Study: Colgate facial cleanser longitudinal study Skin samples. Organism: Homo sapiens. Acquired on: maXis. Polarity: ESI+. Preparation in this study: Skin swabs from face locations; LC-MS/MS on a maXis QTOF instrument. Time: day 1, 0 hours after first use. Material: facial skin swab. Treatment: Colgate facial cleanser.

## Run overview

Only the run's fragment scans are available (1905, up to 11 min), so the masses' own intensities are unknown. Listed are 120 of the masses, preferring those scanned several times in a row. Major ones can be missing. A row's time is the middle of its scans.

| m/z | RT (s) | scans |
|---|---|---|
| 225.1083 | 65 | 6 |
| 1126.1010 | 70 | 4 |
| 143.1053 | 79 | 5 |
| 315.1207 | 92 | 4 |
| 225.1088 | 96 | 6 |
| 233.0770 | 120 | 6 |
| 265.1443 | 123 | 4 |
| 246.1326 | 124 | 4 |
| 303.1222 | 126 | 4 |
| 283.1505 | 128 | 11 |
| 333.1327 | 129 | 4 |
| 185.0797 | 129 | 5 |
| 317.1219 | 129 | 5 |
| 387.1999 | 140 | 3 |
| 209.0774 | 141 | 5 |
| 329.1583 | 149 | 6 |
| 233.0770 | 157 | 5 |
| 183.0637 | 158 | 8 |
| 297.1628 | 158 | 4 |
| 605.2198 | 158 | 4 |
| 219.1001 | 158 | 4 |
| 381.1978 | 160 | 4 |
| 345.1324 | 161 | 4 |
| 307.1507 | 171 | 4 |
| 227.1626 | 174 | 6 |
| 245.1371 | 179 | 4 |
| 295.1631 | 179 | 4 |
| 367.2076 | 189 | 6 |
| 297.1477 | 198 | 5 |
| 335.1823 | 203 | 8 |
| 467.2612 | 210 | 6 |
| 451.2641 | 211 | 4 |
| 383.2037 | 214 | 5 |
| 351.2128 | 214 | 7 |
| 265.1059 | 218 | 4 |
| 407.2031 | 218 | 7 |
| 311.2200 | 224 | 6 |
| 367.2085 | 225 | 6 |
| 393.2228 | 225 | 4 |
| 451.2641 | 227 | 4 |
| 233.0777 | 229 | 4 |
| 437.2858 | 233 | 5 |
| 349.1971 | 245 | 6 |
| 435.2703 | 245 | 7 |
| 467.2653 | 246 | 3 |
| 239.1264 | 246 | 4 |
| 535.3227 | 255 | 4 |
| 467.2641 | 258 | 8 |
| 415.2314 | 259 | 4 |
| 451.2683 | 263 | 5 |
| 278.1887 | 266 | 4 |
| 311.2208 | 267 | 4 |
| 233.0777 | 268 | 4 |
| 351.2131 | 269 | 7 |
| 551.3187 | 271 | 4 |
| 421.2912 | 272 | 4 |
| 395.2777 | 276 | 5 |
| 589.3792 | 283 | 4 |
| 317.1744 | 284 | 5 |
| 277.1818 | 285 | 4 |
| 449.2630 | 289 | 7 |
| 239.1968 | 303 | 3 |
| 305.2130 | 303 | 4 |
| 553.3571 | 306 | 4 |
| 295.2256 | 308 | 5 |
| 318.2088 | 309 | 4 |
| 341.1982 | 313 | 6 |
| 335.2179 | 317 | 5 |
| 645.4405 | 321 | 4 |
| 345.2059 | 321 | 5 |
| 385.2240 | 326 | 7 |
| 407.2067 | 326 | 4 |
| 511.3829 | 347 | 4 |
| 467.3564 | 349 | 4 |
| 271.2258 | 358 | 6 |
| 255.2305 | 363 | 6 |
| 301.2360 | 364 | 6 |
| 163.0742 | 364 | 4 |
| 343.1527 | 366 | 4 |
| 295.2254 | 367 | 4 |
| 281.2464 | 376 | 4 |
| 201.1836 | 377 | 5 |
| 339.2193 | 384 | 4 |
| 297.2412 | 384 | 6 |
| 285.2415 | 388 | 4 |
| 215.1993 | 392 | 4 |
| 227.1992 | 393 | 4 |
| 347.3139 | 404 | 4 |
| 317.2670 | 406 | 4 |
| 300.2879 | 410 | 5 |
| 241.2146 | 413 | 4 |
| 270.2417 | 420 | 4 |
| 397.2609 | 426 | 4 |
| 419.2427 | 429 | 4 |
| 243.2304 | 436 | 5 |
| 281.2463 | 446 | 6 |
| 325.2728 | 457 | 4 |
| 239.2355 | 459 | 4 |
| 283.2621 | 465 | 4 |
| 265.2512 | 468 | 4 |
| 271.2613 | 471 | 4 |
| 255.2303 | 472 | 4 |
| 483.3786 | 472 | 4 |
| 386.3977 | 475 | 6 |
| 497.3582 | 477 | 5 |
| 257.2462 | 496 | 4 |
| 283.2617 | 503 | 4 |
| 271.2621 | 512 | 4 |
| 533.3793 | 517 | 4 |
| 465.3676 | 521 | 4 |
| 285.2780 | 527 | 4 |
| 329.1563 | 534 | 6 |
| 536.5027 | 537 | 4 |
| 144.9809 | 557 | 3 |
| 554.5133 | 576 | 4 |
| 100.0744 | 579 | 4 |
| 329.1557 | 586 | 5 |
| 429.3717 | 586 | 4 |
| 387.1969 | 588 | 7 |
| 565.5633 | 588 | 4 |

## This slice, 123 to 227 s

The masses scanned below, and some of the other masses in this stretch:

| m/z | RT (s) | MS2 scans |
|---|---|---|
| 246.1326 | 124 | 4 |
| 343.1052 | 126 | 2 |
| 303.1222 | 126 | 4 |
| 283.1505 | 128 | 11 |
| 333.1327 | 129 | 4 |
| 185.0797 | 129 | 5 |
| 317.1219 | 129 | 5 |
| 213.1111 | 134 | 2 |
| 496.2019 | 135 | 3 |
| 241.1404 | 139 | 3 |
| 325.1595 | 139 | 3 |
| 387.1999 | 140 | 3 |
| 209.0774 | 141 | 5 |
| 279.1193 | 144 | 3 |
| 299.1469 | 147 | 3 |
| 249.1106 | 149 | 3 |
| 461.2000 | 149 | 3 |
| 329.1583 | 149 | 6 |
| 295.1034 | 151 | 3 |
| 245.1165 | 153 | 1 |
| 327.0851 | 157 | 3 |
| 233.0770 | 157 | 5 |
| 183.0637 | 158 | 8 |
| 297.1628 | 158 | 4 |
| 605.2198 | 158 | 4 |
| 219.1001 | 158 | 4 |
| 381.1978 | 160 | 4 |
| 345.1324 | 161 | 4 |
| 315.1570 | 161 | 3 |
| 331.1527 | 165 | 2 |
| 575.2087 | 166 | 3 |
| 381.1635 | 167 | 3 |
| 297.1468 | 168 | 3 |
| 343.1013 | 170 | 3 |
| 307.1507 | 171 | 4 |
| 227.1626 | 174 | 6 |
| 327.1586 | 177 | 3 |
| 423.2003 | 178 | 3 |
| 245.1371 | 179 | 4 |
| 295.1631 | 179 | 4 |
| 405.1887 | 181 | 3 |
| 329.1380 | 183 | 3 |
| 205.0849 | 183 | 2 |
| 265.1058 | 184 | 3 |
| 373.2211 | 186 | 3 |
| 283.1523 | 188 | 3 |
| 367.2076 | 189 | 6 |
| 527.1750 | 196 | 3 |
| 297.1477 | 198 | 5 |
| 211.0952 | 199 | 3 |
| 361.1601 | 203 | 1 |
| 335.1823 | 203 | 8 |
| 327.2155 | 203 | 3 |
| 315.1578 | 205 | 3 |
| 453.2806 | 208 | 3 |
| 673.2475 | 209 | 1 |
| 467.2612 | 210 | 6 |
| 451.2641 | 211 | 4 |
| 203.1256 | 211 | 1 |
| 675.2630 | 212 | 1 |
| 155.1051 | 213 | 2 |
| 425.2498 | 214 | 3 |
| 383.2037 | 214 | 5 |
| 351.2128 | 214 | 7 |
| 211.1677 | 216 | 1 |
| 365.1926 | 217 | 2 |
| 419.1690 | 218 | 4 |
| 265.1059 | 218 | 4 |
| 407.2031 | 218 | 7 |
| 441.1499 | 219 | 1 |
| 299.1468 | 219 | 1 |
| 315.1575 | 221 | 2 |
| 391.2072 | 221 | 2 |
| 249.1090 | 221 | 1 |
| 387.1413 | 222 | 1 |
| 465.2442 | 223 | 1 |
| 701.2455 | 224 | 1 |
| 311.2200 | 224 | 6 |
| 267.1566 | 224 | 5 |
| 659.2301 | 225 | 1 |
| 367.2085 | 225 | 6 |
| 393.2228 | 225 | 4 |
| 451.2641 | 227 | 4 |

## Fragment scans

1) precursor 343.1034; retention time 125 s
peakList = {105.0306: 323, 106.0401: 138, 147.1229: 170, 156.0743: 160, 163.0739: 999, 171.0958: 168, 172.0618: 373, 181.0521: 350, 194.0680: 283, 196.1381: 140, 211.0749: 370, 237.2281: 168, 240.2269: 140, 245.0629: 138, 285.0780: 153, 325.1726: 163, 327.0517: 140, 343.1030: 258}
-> Precursor loses C6H10O5 to 181.0521. Low-mass fragments fit 147.1229 C5H15N4O+. Formula: undetermined. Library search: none.

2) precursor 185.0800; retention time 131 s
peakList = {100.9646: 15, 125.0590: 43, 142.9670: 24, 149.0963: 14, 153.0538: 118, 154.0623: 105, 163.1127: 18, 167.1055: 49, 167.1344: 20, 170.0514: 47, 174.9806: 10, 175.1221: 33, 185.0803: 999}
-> Likely formula C9H12O4 ([M+H]+, ion C9H13O4+).
Peak assignments: 125.0590 C7H9O2+; 153.0538 C8H9O3+; 154.0623 C8H10O3+•; 185.0803 C9H13O4+ (precursor)
Ranked candidates for C9H12O4 [M+H]+: 3,4,5-Trimethoxyphenol, COc1cc(O)cc(OC)c1OC 0.06; 2,4,6-Trimethoxyphenol, COc1cc(OC)c(O)c(OC)c1 0.06; 2,4,5-trimethoxyphenol, COc1cc(OC)c(OC)cc1O 0.06; ubiquinol-0, COc1c(O)cc(C)c(O)c1OC 0.06; none of these 0.76

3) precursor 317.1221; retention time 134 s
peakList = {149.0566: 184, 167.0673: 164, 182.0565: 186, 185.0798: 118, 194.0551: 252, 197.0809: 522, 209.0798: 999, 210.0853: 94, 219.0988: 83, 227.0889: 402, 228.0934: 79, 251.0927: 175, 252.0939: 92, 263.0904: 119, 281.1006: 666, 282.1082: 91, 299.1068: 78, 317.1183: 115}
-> Composition C14H21O8+; not identified further. May be an in-source fragment.
Peak assignments: 182.0565 C9H10O4+•; 185.0798 C9H13O4+; 194.0551 C10H10O4+•; 197.0809 C10H13O4+; 209.0798 C11H13O4+; 219.0988 C13H15O3+; 227.0889 C11H15O5+; 263.0904 C14H15O5+; 281.1006 C14H17O6+; 317.1183 C14H21O8+ (precursor)

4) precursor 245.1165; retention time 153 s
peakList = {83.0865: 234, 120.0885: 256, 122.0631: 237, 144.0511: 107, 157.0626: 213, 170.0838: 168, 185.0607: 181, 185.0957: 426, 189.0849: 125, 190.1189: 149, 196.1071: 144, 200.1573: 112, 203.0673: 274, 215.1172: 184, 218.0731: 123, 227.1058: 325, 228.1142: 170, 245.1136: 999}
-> Composition C15H17O3+; not identified further.

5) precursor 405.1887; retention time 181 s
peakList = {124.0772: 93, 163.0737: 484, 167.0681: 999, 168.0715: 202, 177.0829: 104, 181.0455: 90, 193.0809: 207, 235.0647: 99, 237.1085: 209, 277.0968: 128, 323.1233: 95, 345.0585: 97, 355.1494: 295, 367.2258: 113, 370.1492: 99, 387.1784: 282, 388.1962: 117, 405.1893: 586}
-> Composition C22H29O7+; not identified further.
Peak assignments: 163.0737 C10H11O2+; 167.0681 C9H11O3+; 323.1233 C20H19O4+; 355.1494 C21H23O5+; 387.1784 C22H27O6+; 405.1893 C22H29O7+ (precursor)
Ranked candidates for C22H30O8 [M+H-H2O]+: 5,5'-Dimethoxysecoisolariciresinol, COc1cc(CC(CO)C(CO)Cc2cc(OC)c(O)c(OC)c2)cc(OC)c1O 0.10; none of these 0.90

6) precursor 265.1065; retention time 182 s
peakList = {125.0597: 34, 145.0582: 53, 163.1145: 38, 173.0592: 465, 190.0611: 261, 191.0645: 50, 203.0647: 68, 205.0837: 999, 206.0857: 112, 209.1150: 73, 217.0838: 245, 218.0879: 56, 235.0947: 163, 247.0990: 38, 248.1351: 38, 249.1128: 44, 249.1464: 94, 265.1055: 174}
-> Composition C14H17O5+; not identified further.
Peak assignments: 173.0592 C11H9O2+; 190.0611 C11H10O3+•; 205.0837 C12H13O3+; 209.1150 C12H17O3+; 217.0838 C13H13O3+; 235.0947 C13H15O4+; 265.1055 C14H17O5+ (precursor)

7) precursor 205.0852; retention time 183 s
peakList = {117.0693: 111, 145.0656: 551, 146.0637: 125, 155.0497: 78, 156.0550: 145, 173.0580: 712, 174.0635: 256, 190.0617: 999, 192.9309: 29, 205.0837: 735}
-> Composition C12H13O3+; not identified further.
Peak assignments: 117.0693 C9H9+; 156.0550 C11H8O+•; 173.0580 C11H9O2+; 190.0617 C11H10O3+•; 205.0837 C12H13O3+ (precursor)

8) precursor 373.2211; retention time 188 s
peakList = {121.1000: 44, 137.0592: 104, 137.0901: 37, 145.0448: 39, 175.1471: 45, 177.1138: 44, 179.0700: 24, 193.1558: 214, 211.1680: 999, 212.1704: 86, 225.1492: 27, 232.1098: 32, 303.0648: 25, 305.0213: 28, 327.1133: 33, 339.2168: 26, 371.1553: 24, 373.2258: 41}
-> Likely formula C19H32O7 ([M+H]+, ion C19H33O7+).
Peak assignments: 121.1000 C9H13+; 137.0592 C8H9O2+; 175.1471 C13H19+; 211.1680 C13H23O2+

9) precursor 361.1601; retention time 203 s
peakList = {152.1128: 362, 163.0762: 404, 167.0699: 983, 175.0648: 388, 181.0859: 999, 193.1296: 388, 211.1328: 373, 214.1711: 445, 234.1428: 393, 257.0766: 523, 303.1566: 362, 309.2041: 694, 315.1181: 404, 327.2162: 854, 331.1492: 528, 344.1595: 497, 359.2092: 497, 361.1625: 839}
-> Best ion formula, uncertain: C20H25O6+. This scan alone may not settle the call. Some main peaks are unassigned, so the spectrum may be mixed.

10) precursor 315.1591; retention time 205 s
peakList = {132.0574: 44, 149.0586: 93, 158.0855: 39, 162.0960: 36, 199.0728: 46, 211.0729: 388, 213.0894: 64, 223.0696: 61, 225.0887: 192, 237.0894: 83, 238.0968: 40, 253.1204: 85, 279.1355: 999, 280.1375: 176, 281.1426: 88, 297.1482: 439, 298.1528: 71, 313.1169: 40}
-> Composition C19H23O4+; not identified further.
Peak assignments: 149.0586 C9H9O2+; 199.0728 C13H11O2+; 211.0729 C14H11O2+; 213.0894 C14H13O2+; 225.0887 C15H13O2+; 237.0894 C16H13O2+; 253.1204 C17H17O2+; 279.1355 C19H19O2+; 297.1482 C19H21O3+

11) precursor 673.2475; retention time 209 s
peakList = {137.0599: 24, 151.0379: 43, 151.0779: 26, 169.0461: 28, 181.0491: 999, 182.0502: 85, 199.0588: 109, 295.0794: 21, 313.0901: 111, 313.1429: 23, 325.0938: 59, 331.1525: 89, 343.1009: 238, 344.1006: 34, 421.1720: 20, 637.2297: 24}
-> Best ion formula, uncertain: C34H41O14+. Likely class: Tannins.
Peak assignments: 151.0379 C8H7O3+; 181.0491 C9H9O4+; 199.0588 C9H11O5+; 313.0901 C14H17O8+; 331.1525 C19H23O5+; 343.1009 C15H19O9+

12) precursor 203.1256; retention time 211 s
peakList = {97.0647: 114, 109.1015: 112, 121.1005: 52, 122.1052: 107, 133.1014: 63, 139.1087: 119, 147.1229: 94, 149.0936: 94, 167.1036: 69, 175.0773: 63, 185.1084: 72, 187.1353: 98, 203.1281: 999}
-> Composition C10H19O4+; not identified further. This scan alone may not settle the call.

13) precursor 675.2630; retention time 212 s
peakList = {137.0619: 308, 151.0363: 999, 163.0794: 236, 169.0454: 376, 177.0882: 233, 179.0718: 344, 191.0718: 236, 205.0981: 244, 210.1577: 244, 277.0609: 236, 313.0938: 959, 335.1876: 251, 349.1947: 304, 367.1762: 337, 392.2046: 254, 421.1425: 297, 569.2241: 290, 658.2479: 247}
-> Composition C34H43O14+; not identified further. This scan alone may not settle the call.

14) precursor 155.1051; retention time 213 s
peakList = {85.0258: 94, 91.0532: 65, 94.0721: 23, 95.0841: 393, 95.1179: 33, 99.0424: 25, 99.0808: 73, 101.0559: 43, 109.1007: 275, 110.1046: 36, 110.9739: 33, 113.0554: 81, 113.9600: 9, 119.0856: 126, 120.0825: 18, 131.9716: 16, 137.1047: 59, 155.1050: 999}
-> Likely formula C9H14O2 ([M+H]+, ion C9H15O2+).
Peak assignments: 91.0532 C7H7+; 95.0841 C7H11+; 99.0424 C5H7O2+; 99.0808 C6H11O+; 109.1007 C8H13+; 119.0856 C9H11+; 155.1050 C9H15O2+ (precursor)
Ranked candidates for C9H14O2 [M+H]+: 5-pentyl-3H-furan-2-one, CCCCCC1=CCC(=O)O1 0.05; 2-ethyl-2,6-dimethyl-3H-pyran-4-one, CCC1(C)CC(=O)C=C(C)O1 0.05; none of these 0.90

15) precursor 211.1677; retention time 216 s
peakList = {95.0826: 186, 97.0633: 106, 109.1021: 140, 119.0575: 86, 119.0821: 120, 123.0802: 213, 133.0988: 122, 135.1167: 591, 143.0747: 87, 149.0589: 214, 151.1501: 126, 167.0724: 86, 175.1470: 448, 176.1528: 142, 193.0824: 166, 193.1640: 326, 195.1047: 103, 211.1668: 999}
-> Composition C13H23O2+; not identified further.

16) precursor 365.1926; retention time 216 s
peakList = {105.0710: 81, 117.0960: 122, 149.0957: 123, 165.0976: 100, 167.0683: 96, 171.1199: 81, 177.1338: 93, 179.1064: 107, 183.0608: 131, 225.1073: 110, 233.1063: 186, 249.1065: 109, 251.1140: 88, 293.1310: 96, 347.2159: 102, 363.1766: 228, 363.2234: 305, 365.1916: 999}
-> Best ion formula, uncertain: C20H29O6+. This scan alone may not settle the call.

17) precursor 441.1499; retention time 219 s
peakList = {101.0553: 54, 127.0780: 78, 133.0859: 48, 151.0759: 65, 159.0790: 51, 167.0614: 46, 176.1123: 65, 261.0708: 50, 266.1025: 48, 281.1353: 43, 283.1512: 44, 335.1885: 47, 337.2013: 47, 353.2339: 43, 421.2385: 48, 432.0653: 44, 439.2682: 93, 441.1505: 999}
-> Best ion formula, uncertain: C22H26NaO8+. This scan alone may not settle the call.

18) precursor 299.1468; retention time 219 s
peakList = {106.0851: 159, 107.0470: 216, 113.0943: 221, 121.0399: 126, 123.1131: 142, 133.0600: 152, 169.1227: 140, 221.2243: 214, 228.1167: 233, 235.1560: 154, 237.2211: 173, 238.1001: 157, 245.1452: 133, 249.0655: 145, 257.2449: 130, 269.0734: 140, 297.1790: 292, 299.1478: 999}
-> Low-mass fragments fit 106.0851 C4H12NO2+. Formula: undetermined. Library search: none.

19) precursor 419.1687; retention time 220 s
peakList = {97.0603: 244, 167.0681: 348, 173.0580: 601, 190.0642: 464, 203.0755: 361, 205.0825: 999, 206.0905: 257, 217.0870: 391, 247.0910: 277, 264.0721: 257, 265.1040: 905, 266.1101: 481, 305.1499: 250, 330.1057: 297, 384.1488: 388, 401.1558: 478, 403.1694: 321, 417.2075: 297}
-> Composition C22H27O8+; not identified further.

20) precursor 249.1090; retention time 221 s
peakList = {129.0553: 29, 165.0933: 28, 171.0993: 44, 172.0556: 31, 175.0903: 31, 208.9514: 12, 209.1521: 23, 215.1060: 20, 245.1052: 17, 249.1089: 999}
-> Best ion formula, uncertain: C12H18NaO4+. This scan alone may not settle the call.

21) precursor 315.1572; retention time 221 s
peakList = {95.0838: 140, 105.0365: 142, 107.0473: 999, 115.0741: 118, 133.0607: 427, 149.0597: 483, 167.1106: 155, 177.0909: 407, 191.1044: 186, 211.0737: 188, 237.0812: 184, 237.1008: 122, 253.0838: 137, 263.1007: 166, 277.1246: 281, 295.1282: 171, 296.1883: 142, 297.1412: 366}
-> Likely formula C19H22O4 ([M+H]+, ion C19H23O4+).
Peak assignments: 95.0838 C7H11+; 107.0473 C7H7O+; 115.0741 C6H11O2+; 149.0597 C9H9O2+; 177.0909 C11H13O2+; 191.1044 C12H15O2+; 211.0737 C14H11O2+; 253.0838 C16H13O3+

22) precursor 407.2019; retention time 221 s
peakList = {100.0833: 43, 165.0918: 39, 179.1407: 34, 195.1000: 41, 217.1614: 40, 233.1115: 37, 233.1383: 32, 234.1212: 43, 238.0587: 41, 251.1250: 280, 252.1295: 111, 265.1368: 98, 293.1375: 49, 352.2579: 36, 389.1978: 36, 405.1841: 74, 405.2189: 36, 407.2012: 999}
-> Best ion formula, uncertain: C22H31O7+. This scan alone may not settle the call.

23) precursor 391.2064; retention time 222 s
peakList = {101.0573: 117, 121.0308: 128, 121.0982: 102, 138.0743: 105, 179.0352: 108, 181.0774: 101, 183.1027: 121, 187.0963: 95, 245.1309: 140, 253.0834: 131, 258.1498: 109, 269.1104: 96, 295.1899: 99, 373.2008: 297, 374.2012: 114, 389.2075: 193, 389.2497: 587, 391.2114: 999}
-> Formula: undetermined. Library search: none.

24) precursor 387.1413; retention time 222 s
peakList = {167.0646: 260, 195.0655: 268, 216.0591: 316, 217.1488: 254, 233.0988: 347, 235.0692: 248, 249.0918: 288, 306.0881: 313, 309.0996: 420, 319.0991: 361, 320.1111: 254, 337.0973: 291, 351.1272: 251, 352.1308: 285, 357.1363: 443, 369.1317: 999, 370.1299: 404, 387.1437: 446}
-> Best ion formula, uncertain: C21H23O7+. This scan alone may not settle the call.

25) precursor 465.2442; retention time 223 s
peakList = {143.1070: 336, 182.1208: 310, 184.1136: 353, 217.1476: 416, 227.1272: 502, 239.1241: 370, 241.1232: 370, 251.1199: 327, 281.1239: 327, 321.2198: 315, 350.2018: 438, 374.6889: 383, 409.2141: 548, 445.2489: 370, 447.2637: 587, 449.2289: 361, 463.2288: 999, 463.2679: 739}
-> Formula: undetermined. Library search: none.

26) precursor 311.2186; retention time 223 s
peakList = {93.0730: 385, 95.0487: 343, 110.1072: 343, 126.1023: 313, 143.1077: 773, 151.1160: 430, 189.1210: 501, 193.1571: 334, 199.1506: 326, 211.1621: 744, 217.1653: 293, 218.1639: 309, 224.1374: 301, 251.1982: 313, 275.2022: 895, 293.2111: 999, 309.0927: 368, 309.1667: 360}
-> Composition C18H31O4+; not identified further. This scan alone may not settle the call. Some main peaks are unassigned, so the spectrum may be mixed.

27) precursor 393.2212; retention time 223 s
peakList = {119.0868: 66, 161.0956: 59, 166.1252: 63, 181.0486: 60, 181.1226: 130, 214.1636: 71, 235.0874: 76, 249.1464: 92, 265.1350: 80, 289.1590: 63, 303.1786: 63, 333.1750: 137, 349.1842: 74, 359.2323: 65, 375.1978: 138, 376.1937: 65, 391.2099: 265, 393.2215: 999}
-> Best ion formula, uncertain: C20H34NaO6+. This scan alone may not settle the call.

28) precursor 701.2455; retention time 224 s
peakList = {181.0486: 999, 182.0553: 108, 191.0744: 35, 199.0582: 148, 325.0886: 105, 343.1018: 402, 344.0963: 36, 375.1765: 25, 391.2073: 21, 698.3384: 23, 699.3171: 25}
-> Best ion formula, uncertain: C35H41O15+.
Peak assignments: 181.0486 C9H9O4+; 182.0553 C9H10O4+•; 199.0582 C9H11O5+; 325.0886 C15H17O8+; 343.1018 C15H19O9+

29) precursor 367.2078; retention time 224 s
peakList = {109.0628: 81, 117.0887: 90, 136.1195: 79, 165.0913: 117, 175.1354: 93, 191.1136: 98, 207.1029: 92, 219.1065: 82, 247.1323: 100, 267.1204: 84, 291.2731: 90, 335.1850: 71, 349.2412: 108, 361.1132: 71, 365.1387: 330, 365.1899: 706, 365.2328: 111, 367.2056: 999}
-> Formula: undetermined. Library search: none.

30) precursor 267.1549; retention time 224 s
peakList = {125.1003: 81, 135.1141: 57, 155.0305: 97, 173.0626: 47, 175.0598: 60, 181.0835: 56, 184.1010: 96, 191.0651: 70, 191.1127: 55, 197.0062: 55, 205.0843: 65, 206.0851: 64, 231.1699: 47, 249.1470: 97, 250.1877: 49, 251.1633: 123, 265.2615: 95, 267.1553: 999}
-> Best ion formula, uncertain: C13H24NaO4+. This scan alone may not settle the call.

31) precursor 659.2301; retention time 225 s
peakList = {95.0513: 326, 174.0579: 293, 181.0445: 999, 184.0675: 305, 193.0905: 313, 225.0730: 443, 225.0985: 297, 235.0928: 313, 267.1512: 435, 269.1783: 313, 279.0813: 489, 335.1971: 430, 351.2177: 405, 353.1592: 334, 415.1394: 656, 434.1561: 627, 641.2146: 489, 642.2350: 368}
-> Precursor loses H2O to 641.2146. Formula: undetermined. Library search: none.

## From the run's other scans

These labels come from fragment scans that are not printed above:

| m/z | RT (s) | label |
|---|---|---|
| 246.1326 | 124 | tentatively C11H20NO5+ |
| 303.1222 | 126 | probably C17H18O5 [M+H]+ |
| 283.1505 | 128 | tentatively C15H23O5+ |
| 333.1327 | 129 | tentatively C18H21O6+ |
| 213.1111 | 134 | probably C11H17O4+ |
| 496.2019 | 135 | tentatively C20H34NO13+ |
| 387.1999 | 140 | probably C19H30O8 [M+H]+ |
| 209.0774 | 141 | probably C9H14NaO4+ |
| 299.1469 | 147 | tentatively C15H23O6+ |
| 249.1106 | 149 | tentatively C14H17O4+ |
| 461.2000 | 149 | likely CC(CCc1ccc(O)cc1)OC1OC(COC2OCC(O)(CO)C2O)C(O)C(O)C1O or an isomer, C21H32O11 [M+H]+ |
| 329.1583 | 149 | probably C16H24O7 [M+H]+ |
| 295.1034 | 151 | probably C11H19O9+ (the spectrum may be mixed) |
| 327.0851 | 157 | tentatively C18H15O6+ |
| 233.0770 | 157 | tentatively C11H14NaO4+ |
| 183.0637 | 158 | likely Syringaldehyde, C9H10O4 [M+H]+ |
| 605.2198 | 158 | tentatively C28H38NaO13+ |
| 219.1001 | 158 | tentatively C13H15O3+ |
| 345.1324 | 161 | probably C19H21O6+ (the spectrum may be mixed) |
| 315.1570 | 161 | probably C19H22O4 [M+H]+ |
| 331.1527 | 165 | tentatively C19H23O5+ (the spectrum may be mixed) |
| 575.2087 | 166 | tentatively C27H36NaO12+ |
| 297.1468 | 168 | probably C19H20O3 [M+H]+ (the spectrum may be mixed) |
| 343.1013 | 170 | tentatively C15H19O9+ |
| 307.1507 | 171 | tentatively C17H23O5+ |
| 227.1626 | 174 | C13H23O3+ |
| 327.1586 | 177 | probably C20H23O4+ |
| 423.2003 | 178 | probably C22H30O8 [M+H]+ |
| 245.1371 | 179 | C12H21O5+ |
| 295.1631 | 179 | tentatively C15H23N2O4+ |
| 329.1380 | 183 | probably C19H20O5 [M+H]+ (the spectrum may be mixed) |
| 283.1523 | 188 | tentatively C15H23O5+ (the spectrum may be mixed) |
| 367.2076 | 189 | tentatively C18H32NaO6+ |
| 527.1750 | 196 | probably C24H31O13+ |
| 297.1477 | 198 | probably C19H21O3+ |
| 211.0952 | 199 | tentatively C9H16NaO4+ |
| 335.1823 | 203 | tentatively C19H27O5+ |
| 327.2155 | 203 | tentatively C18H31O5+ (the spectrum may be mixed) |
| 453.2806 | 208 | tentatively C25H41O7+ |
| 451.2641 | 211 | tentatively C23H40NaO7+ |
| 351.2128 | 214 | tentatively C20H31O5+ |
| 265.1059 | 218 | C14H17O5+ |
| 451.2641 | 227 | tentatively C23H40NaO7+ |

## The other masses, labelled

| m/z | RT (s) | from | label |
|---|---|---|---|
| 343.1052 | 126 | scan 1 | unknown |
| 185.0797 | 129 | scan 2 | probably C9H12O4 [M+H]+ |
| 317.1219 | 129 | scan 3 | C14H21O8+ |
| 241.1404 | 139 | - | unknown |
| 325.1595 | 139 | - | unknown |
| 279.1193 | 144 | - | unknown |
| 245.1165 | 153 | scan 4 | probably C15H17O3+ |
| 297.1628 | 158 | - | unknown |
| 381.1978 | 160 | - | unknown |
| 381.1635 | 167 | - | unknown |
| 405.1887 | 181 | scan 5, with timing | probably [M+H-H2O]+ of the molecule that gives 423.2003 (C22H30O8) |
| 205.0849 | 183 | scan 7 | C12H13O3+ |
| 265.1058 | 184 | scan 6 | C14H17O5+ |
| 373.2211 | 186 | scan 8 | probably C19H32O7 [M+H]+ |
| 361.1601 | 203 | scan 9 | tentatively C20H25O6+ (the spectrum may be mixed) |
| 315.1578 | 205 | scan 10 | C19H23O4+ |
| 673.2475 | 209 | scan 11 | tentatively C34H41O14+ |
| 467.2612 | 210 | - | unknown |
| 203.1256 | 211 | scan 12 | probably C10H19O4+ |
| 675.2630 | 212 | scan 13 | probably C34H43O14+ |
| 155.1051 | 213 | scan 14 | probably C9H14O2 [M+H]+ |
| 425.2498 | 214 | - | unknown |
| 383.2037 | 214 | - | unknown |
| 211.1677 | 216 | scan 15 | probably C13H23O2+ |
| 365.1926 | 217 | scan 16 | tentatively C20H29O6+ |
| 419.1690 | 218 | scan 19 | probably C22H27O8+ |
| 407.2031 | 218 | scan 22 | tentatively C22H31O7+ |
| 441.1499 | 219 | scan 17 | tentatively C22H26NaO8+ |
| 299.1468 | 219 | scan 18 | unknown |
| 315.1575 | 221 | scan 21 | probably C19H22O4 [M+H]+ |
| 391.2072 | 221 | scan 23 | unknown |
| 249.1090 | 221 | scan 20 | tentatively C12H18NaO4+ |
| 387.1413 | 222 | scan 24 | tentatively C21H23O7+ |
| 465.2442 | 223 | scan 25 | unknown |
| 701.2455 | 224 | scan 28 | tentatively C35H41O15+ |
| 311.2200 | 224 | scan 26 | probably C18H31O4+ (the spectrum may be mixed) |
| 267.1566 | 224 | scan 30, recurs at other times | tentatively C13H24NaO4+ (perhaps background, or a peak's tail) |
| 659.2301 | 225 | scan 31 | unknown |
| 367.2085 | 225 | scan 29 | unknown |
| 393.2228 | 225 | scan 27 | tentatively C20H34NaO6+ |

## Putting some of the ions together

- At 178 s, 2 masses probably come from one molecule, C22H30O8: 423.2003 [M+H]+ and 405.1887 [M+H-H2O]+.